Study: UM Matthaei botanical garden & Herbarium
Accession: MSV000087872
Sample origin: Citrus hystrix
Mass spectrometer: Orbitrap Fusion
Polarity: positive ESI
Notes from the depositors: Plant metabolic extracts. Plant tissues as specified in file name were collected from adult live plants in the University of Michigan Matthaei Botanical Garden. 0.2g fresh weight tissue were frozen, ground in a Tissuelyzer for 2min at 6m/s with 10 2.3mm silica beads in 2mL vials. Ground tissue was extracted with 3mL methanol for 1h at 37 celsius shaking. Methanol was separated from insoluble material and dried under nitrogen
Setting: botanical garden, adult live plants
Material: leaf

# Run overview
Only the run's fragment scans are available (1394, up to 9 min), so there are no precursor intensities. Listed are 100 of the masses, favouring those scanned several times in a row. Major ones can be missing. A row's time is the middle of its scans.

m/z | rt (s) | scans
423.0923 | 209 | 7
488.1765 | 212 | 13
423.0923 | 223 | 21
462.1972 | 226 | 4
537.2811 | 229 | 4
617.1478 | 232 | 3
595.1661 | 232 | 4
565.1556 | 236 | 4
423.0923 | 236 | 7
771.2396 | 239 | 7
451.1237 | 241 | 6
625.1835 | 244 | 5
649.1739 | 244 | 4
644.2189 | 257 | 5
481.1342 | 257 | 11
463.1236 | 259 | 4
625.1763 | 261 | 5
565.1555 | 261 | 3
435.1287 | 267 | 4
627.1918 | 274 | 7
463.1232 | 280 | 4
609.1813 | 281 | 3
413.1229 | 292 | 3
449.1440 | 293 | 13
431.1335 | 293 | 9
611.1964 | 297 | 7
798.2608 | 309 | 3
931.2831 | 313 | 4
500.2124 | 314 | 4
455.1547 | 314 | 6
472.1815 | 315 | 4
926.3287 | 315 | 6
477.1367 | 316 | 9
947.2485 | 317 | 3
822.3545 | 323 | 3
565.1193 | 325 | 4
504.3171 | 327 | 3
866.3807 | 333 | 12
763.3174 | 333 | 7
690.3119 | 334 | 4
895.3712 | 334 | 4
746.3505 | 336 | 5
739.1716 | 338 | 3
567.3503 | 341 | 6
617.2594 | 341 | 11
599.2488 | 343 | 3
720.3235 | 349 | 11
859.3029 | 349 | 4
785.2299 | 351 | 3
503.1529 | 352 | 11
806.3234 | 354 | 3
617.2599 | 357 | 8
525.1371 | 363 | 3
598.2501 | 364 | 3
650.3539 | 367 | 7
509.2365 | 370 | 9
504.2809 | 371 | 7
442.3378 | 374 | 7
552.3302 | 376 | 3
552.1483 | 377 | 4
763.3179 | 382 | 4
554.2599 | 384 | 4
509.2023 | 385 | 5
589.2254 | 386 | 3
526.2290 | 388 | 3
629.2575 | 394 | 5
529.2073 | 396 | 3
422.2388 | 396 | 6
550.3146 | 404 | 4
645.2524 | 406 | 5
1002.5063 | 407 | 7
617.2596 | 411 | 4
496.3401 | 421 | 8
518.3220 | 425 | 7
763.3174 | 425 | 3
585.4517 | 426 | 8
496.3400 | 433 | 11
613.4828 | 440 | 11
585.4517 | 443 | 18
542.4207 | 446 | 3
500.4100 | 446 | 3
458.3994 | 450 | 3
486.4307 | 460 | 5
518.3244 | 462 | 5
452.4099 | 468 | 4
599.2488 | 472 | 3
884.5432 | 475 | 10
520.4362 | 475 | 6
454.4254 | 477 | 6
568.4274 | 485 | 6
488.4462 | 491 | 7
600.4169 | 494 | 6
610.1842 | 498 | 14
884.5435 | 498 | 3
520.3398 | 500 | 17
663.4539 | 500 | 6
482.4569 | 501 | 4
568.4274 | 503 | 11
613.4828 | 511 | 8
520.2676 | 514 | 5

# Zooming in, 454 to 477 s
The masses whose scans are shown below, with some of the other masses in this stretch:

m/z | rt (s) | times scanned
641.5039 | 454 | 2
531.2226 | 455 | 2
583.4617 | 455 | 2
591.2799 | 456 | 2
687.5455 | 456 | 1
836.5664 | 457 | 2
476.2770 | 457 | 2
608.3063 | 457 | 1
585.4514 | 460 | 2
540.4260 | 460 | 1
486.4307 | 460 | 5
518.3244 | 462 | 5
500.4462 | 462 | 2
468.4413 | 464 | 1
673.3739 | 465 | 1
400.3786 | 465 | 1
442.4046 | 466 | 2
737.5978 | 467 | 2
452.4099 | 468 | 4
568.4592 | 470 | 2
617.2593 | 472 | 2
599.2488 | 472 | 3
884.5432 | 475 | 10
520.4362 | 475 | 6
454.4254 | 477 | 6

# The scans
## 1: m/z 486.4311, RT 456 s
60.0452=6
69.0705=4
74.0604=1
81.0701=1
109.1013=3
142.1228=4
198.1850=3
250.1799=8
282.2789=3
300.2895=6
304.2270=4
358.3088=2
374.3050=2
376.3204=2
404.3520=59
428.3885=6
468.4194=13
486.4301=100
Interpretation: Ion C32H56NO2+, likely [M+H]+ of C32H55NO2; structure open. Confidence 0.72.
Fragment ions:
- 486.4301: precursor
- 468.4194: C32H54NO+ loss of H2O
- 428.3885: C29H50NO+ loss of C3H6O
- 404.3520: C26H46NO2+ loss of C6H10
- 304.2270: C19H30NO2+ loss of C13H26
- 300.2895: C18H38NO2+ loss of C14H18
- 282.2789: C18H36NO+
- 250.1799: C15H24NO2+
- 198.1850: C12H24NO+
- 142.1228: C8H16NO+
- 109.1013: C8H13+
- 69.0705: C5H9+
- 60.0452: C2H6NO+

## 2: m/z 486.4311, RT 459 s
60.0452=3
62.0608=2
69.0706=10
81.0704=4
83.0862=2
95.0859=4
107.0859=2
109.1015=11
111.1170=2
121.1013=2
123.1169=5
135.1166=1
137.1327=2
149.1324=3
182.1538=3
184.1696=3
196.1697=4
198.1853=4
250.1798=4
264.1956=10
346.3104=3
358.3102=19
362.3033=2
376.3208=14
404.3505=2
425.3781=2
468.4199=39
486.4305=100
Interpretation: Composition C32H56NO2+; not identified further. Confidence 0.99.
Fragment ions:
- 486.4305: precursor
- 468.4199: C32H54NO+ loss of H2O
- 425.3781: C30H49O+ loss of C2H7NO
- 376.3208: C24H42NO2+ loss of C8H14
- 358.3102: C24H40NO+ loss of C8H16O
- 346.3104: C23H40NO+ loss of C9H16O
- 264.1956: C16H26NO2+
- 250.1798: C15H24NO2+
- 198.1853: C12H24NO+
- 196.1697: C12H22NO+
- 184.1696: C11H22NO+
- 182.1538: C11H20NO+
- 149.1324: C11H17+
- 137.1327: C10H17+
- 123.1169: C9H15+
- 121.1013: C9H13+
- 111.1170: C8H15+
- 109.1015: C8H13+
- 107.0859: C8H11+
- 95.0859: C7H11+
- 83.0862: C6H11+
- 81.0704: C6H9+
- 69.0706: C5H9+
- 62.0608: C2H8NO+
- 60.0452: C2H6NO+

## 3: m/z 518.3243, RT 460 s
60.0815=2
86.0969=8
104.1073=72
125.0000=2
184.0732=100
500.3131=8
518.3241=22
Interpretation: [M+H]+ of LPC 18:3, C26H48NO7P (rule-based lipid annotation).
Fragment ions:
- 518.3241: precursor
- 500.3131: C26H47NO6P+ loss of H2O
- 184.0732: C5H15NO4P+
- 104.1073: C5H14NO+
- 86.0969: C5H12N+

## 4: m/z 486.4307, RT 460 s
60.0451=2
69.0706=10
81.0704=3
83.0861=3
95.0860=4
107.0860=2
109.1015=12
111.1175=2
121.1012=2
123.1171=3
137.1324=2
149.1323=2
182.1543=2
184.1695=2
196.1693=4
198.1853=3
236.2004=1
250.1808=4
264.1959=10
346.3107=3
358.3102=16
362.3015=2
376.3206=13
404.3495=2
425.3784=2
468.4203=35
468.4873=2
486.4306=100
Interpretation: Composition C32H56NO2+; not identified further. Confidence 0.99.
Fragment ions:
- 486.4306: precursor
- 468.4203: C32H54NO+ loss of H2O
- 425.3784: C30H49O+ loss of C2H7NO
- 376.3206: C24H42NO2+ loss of C8H14
- 358.3102: C24H40NO+ loss of C8H16O
- 346.3107: C23H40NO+ loss of C9H16O
- 264.1959: C16H26NO2+
- 250.1808: C15H24NO2+
- 236.2004: C15H26NO+
- 198.1853: C12H24NO+
- 196.1693: C12H22NO+
- 184.1695: C11H22NO+
- 182.1543: C11H20NO+
- 149.1323: C11H17+
- 137.1324: C10H17+
- 123.1171: C9H15+
- 121.1012: C9H13+
- 111.1175: C8H15+
- 109.1015: C8H13+
- 107.0860: C8H11+
- 95.0860: C7H11+
- 83.0861: C6H11+
- 81.0704: C6H9+
- 69.0706: C5H9+
- 60.0451: C2H6NO+

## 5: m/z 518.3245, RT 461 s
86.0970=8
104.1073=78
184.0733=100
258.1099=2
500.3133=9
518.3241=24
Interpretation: [M+H]+ of LPC 18:3, C26H48NO7P (rule-based lipid annotation). Double-bond position and branching are not determined.
Fragment ions:
- 518.3241: precursor
- 500.3133: C26H47NO6P+ loss of H2O
- 184.0733: C5H15NO4P+
- 104.1073: C5H14NO+
- 86.0970: C5H12N+

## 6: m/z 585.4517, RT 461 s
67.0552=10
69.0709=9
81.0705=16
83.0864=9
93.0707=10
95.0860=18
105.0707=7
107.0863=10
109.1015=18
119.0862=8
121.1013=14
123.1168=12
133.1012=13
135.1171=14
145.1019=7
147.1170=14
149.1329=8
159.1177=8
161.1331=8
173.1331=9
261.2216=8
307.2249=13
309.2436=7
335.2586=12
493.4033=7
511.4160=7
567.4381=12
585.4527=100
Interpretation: Tentative composition C37H61O5+.
Fragment ions:
- 585.4527: precursor
- 511.4160: C34H55O3+ loss of C3H6O2
- 493.4033: C34H53O2+ loss of C3H8O3
- 335.2586: C21H35O3+
- 309.2436: C19H33O3+
- 261.2216: C18H29O+
- 173.1331: C13H17+
- 161.1331: C12H17+
- 159.1177: C12H15+
- 149.1329: C11H17+
- 147.1170: C11H15+
- 145.1019: C11H13+
- 135.1171: C10H15+
- 133.1012: C10H13+
- 123.1168: C9H15+
- 121.1013: C9H13+
- 119.0862: C9H11+
- 109.1015: C8H13+
- 107.0863: C8H11+
- 105.0707: C8H9+
- 95.0860: C7H11+
- 93.0707: C7H9+
- 83.0864: C6H11+
- 81.0705: C6H9+
- 69.0709: C5H9+
- 67.0552: C5H7+

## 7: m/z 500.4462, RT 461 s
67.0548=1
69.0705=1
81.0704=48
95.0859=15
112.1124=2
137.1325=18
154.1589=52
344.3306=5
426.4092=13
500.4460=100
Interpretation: Composition C33H58NO2+; not identified further. Confidence 0.98.
Fragment ions:
- 500.4460: precursor
- 426.4092: C30H52N+ loss of C3H6O2
- 344.3306: C24H42N+ loss of C9H16O2
- 154.1589: C10H20N+
- 137.1325: C10H17+
- 95.0859: C7H11+
- 81.0704: C6H9+

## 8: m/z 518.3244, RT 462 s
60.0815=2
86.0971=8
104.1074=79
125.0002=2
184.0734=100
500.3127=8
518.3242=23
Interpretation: lysophosphatidylcholine; LPC 18:3; C26H48NO7P; [M+H]+.
Fragment ions:
- 518.3242: precursor
- 500.3127: C26H47NO6P+ loss of H2O
- 184.0734: C5H15NO4P+
- 104.1074: C5H14NO+
- 86.0971: C5H12N+

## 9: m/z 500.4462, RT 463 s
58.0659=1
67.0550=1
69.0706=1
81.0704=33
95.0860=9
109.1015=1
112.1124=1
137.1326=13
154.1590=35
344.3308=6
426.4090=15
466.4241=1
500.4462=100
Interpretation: Composition C33H58NO2+; not identified further. Confidence 0.98.
Fragment ions:
- 500.4462: precursor
- 426.4090: C30H52N+ loss of C3H6O2
- 344.3308: C24H42N+ loss of C9H16O2
- 154.1590: C10H20N+
- 137.1326: C10H17+
- 112.1124: C7H14N+
- 95.0860: C7H11+
- 81.0704: C6H9+

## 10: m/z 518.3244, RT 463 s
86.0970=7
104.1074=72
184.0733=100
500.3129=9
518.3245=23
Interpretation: Fragments are those of a lysophosphatidylcholine. Mass fits LPC 18:3, C26H48NO7P, as [M+H]+. Double-bond position and branching are not determined.
Fragment ions:
- 518.3245: precursor
- 500.3129: C26H47NO6P+ loss of H2O
- 184.0733: C5H15NO4P+
- 104.1074: C5H14NO+
- 86.0970: C5H12N+

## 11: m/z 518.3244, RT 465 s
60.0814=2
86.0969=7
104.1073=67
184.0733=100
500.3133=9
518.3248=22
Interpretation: LPC 18:3, C26H48NO7P, [M+H]+; lysophosphatidylcholine by its class-specific fragments. Double-bond position and branching are not determined.
Fragment ions:
- 518.3248: precursor
- 500.3133: C26H47NO6P+ loss of H2O
- 184.0733: C5H15NO4P+
- 104.1073: C5H14NO+
- 86.0969: C5H12N+

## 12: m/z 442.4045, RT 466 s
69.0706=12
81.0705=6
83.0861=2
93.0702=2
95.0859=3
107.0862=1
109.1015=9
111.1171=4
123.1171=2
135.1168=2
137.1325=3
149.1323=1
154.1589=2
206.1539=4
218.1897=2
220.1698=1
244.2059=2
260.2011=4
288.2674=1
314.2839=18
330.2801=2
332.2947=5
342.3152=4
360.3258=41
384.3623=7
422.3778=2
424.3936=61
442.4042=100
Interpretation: Composition C30H52NO+; not identified further. Confidence 1.00.
Fragment ions:
- 442.4042: precursor
- 424.3936: C30H50N+ loss of H2O
- 384.3623: C27H46N+ loss of C3H6O
- 360.3258: C24H42NO+ loss of C6H10
- 342.3152: C24H40N+ loss of C6H12O
- 332.2947: C22H38NO+ loss of C8H14
- 330.2801: C22H36NO+ loss of C8H16
- 314.2839: C22H36N+ loss of C8H16O
- 260.2011: C17H26NO+ loss of C13H26
- 206.1539: C13H20NO+
- 137.1325: C10H17+
- 135.1168: C10H15+
- 111.1171: C8H15+
- 109.1015: C8H13+
- 95.0859: C7H11+
- 81.0705: C6H9+
- 69.0706: C5H9+

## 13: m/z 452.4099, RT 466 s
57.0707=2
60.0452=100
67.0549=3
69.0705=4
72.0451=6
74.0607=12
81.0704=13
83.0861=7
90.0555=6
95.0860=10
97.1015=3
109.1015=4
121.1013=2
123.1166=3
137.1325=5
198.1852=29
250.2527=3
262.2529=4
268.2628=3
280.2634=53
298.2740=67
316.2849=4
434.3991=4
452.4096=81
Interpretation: A weak lead: Cer 28:2;O2, C28H53NO3, [M+H]+. Confidence 0.52.
Fragment ions:
- 452.4096: precursor
- 434.3991: C28H52NO2+ loss of H2O
- 316.2849: C18H38NO3+ loss of C10H16
- 298.2740: C18H36NO2+ loss of C10H18O
- 280.2634: C18H34NO+ loss of C10H20O2
- 262.2529: C18H32N+ loss of C10H22O3
- 198.1852: C12H24NO+
- 137.1325: C10H17+
- 109.1015: C8H13+
- 95.0860: C7H11+
- 90.0555: C3H8NO2+
- 83.0861: C6H11+
- 81.0704: C6H9+
- 74.0607: C3H8NO+
- 72.0451: C3H6NO+
- 69.0705: C5H9+
- 60.0452: C2H6NO+

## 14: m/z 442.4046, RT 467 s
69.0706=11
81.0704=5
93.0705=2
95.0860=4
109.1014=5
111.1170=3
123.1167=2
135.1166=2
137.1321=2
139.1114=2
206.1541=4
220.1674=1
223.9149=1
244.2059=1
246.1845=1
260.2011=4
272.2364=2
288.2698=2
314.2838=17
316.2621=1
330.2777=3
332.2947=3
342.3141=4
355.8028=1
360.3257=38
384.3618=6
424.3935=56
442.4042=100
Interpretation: Composition C30H52NO+; not identified further. Confidence 1.00.
Fragment ions:
- 442.4042: precursor
- 424.3935: C30H50N+ loss of H2O
- 384.3618: C27H46N+ loss of C3H6O
- 360.3257: C24H42NO+ loss of C6H10
- 332.2947: C22H38NO+ loss of C8H14
- 314.2838: C22H36N+ loss of C8H16O
- 260.2011: C17H26NO+ loss of C13H26
- 206.1541: C13H20NO+
- 135.1166: C10H15+
- 111.1170: C8H15+
- 109.1014: C8H13+
- 95.0860: C7H11+
- 81.0704: C6H9+
- 69.0706: C5H9+

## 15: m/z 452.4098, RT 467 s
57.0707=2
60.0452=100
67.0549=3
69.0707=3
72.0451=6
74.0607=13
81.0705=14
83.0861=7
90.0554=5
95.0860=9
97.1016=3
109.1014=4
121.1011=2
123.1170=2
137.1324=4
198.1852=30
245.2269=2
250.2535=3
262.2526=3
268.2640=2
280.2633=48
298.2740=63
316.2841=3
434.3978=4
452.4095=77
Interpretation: A weak lead: Cer 28:2;O2, C28H53NO3, [M+H]+. Confidence 0.52.
Fragment ions:
- 452.4095: precursor
- 298.2740: C18H36NO2+ loss of C10H18O
- 280.2633: C18H34NO+ loss of C10H20O2
- 198.1852: C12H24NO+
- 137.1324: C10H17+
- 109.1014: C8H13+
- 95.0860: C7H11+
- 90.0554: C3H8NO2+
- 83.0861: C6H11+
- 81.0705: C6H9+
- 74.0607: C3H8NO+
- 72.0451: C3H6NO+
- 60.0452: C2H6NO+

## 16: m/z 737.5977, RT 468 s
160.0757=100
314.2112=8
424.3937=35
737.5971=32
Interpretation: Candidate ion formulas, none certain: C50H77N2O2+ 0.15.

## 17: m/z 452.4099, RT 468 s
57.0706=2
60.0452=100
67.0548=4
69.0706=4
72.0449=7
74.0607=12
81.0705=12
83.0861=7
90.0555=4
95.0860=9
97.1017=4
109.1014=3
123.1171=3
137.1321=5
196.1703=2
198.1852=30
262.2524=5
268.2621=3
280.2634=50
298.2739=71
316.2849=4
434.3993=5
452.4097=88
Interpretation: A weak lead: Cer 28:2;O2, C28H53NO3, [M+H]+. Confidence 0.52.
Fragment ions:
- 452.4097: precursor
- 434.3993: C28H52NO2+ loss of H2O
- 298.2739: C18H36NO2+ loss of C10H18O
- 280.2634: C18H34NO+ loss of C10H20O2
- 262.2524: C18H32N+ loss of C10H22O3
- 198.1852: C12H24NO+
- 137.1321: C10H17+
- 97.1017: C7H13+
- 95.0860: C7H11+
- 90.0555: C3H8NO2+
- 83.0861: C6H11+
- 81.0705: C6H9+
- 74.0607: C3H8NO+
- 72.0449: C3H6NO+
- 69.0706: C5H9+
- 60.0452: C2H6NO+

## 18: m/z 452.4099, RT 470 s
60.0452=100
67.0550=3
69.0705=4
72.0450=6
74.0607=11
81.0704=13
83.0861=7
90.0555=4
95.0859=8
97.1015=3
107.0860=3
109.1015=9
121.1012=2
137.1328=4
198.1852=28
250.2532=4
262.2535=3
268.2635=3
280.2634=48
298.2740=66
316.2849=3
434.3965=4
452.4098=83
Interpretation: A weak lead: Cer 28:2;O2, C28H53NO3, [M+H]+. Confidence 0.52.
Fragment ions:
- 452.4098: precursor
- 298.2740: C18H36NO2+ loss of C10H18O
- 280.2634: C18H34NO+ loss of C10H20O2
- 250.2532: C17H32N+
- 198.1852: C12H24NO+
- 137.1328: C10H17+
- 109.1015: C8H13+
- 95.0859: C7H11+
- 83.0861: C6H11+
- 81.0704: C6H9+
- 74.0607: C3H8NO+
- 72.0450: C3H6NO+
- 60.0452: C2H6NO+

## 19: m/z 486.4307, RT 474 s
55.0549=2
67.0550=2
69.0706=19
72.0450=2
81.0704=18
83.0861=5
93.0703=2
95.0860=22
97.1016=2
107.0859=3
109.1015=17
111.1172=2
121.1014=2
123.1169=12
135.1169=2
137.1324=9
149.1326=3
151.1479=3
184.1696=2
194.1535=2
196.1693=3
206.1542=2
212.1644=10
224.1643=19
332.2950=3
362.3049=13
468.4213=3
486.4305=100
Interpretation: Composition C32H56NO2+; not identified further. Confidence 1.00.
Fragment ions:
- 486.4305: precursor
- 468.4213: C32H54NO+ loss of H2O
- 362.3049: C23H40NO2+ loss of C9H16
- 332.2950: C22H38NO+ loss of C10H18O
- 224.1643: C13H22NO2+
- 212.1644: C12H22NO2+
- 206.1542: C13H20NO+
- 196.1693: C12H22NO+
- 194.1535: C12H20NO+
- 184.1696: C11H22NO+
- 151.1479: C11H19+
- 149.1326: C11H17+
- 137.1324: C10H17+
- 135.1169: C10H15+
- 123.1169: C9H15+
- 121.1014: C9H13+
- 111.1172: C8H15+
- 109.1015: C8H13+
- 107.0859: C8H11+
- 97.1016: C7H13+
- 95.0860: C7H11+
- 93.0703: C7H9+
- 83.0861: C6H11+
- 81.0704: C6H9+
- 72.0450: C3H6NO+
- 69.0706: C5H9+
- 67.0550: C5H7+
- 55.0549: C4H7+

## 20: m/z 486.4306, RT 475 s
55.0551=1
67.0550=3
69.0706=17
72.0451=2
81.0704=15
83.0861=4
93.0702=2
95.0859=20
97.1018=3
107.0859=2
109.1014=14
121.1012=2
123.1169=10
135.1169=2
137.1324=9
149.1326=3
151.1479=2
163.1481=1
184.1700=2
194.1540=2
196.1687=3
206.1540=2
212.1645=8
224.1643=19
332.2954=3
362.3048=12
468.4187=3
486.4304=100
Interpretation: Composition C32H56NO2+; not identified further. Confidence 1.00.
Fragment ions:
- 486.4304: precursor
- 362.3048: C23H40NO2+ loss of C9H16
- 332.2954: C22H38NO+ loss of C10H18O
- 224.1643: C13H22NO2+
- 212.1645: C12H22NO2+
- 206.1540: C13H20NO+
- 194.1540: C12H20NO+
- 184.1700: C11H22NO+
- 163.1481: C12H19+
- 151.1479: C11H19+
- 149.1326: C11H17+
- 137.1324: C10H17+
- 135.1169: C10H15+
- 123.1169: C9H15+
- 121.1012: C9H13+
- 109.1014: C8H13+
- 107.0859: C8H11+
- 97.1018: C7H13+
- 95.0859: C7H11+
- 93.0702: C7H9+
- 83.0861: C6H11+
- 81.0704: C6H9+
- 72.0451: C3H6NO+
- 69.0706: C5H9+
- 67.0550: C5H7+
- 55.0551: C4H7+

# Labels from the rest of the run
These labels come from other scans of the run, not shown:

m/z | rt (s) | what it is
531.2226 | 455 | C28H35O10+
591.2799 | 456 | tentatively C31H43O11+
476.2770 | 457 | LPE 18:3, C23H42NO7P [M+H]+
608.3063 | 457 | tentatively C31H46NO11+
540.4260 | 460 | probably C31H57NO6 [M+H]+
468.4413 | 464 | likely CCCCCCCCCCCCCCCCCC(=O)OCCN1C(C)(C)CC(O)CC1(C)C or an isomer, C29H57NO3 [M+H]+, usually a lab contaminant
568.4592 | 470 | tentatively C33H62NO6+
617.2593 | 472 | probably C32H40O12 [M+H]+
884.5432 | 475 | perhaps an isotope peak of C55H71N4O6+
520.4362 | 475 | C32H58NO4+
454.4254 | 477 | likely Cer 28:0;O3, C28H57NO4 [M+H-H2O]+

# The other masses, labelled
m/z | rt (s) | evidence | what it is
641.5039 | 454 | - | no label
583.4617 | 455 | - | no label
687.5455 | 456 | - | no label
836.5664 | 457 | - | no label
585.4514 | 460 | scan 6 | tentatively C37H61O5+
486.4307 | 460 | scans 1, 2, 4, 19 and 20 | probably C32H55NO2 [M+H]+
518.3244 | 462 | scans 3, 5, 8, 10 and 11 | LPC 18:3, C26H48NO7P [M+H]+
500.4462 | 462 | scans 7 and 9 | C33H58NO2+
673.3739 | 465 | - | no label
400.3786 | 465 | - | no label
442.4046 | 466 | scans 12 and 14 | C30H52NO+
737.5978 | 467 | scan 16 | no label
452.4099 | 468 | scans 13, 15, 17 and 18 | tentatively Cer 28:2;O2, C28H53NO3 [M+H]+
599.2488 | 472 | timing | probably [M+H-H2O]+ of the molecule that gives 617.2593 (C32H40O12)

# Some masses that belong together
- At 472 s, 2 masses probably come from one molecule, C32H40O12: 617.2593 [M+H]+ and 599.2488 [M+H-H2O]+.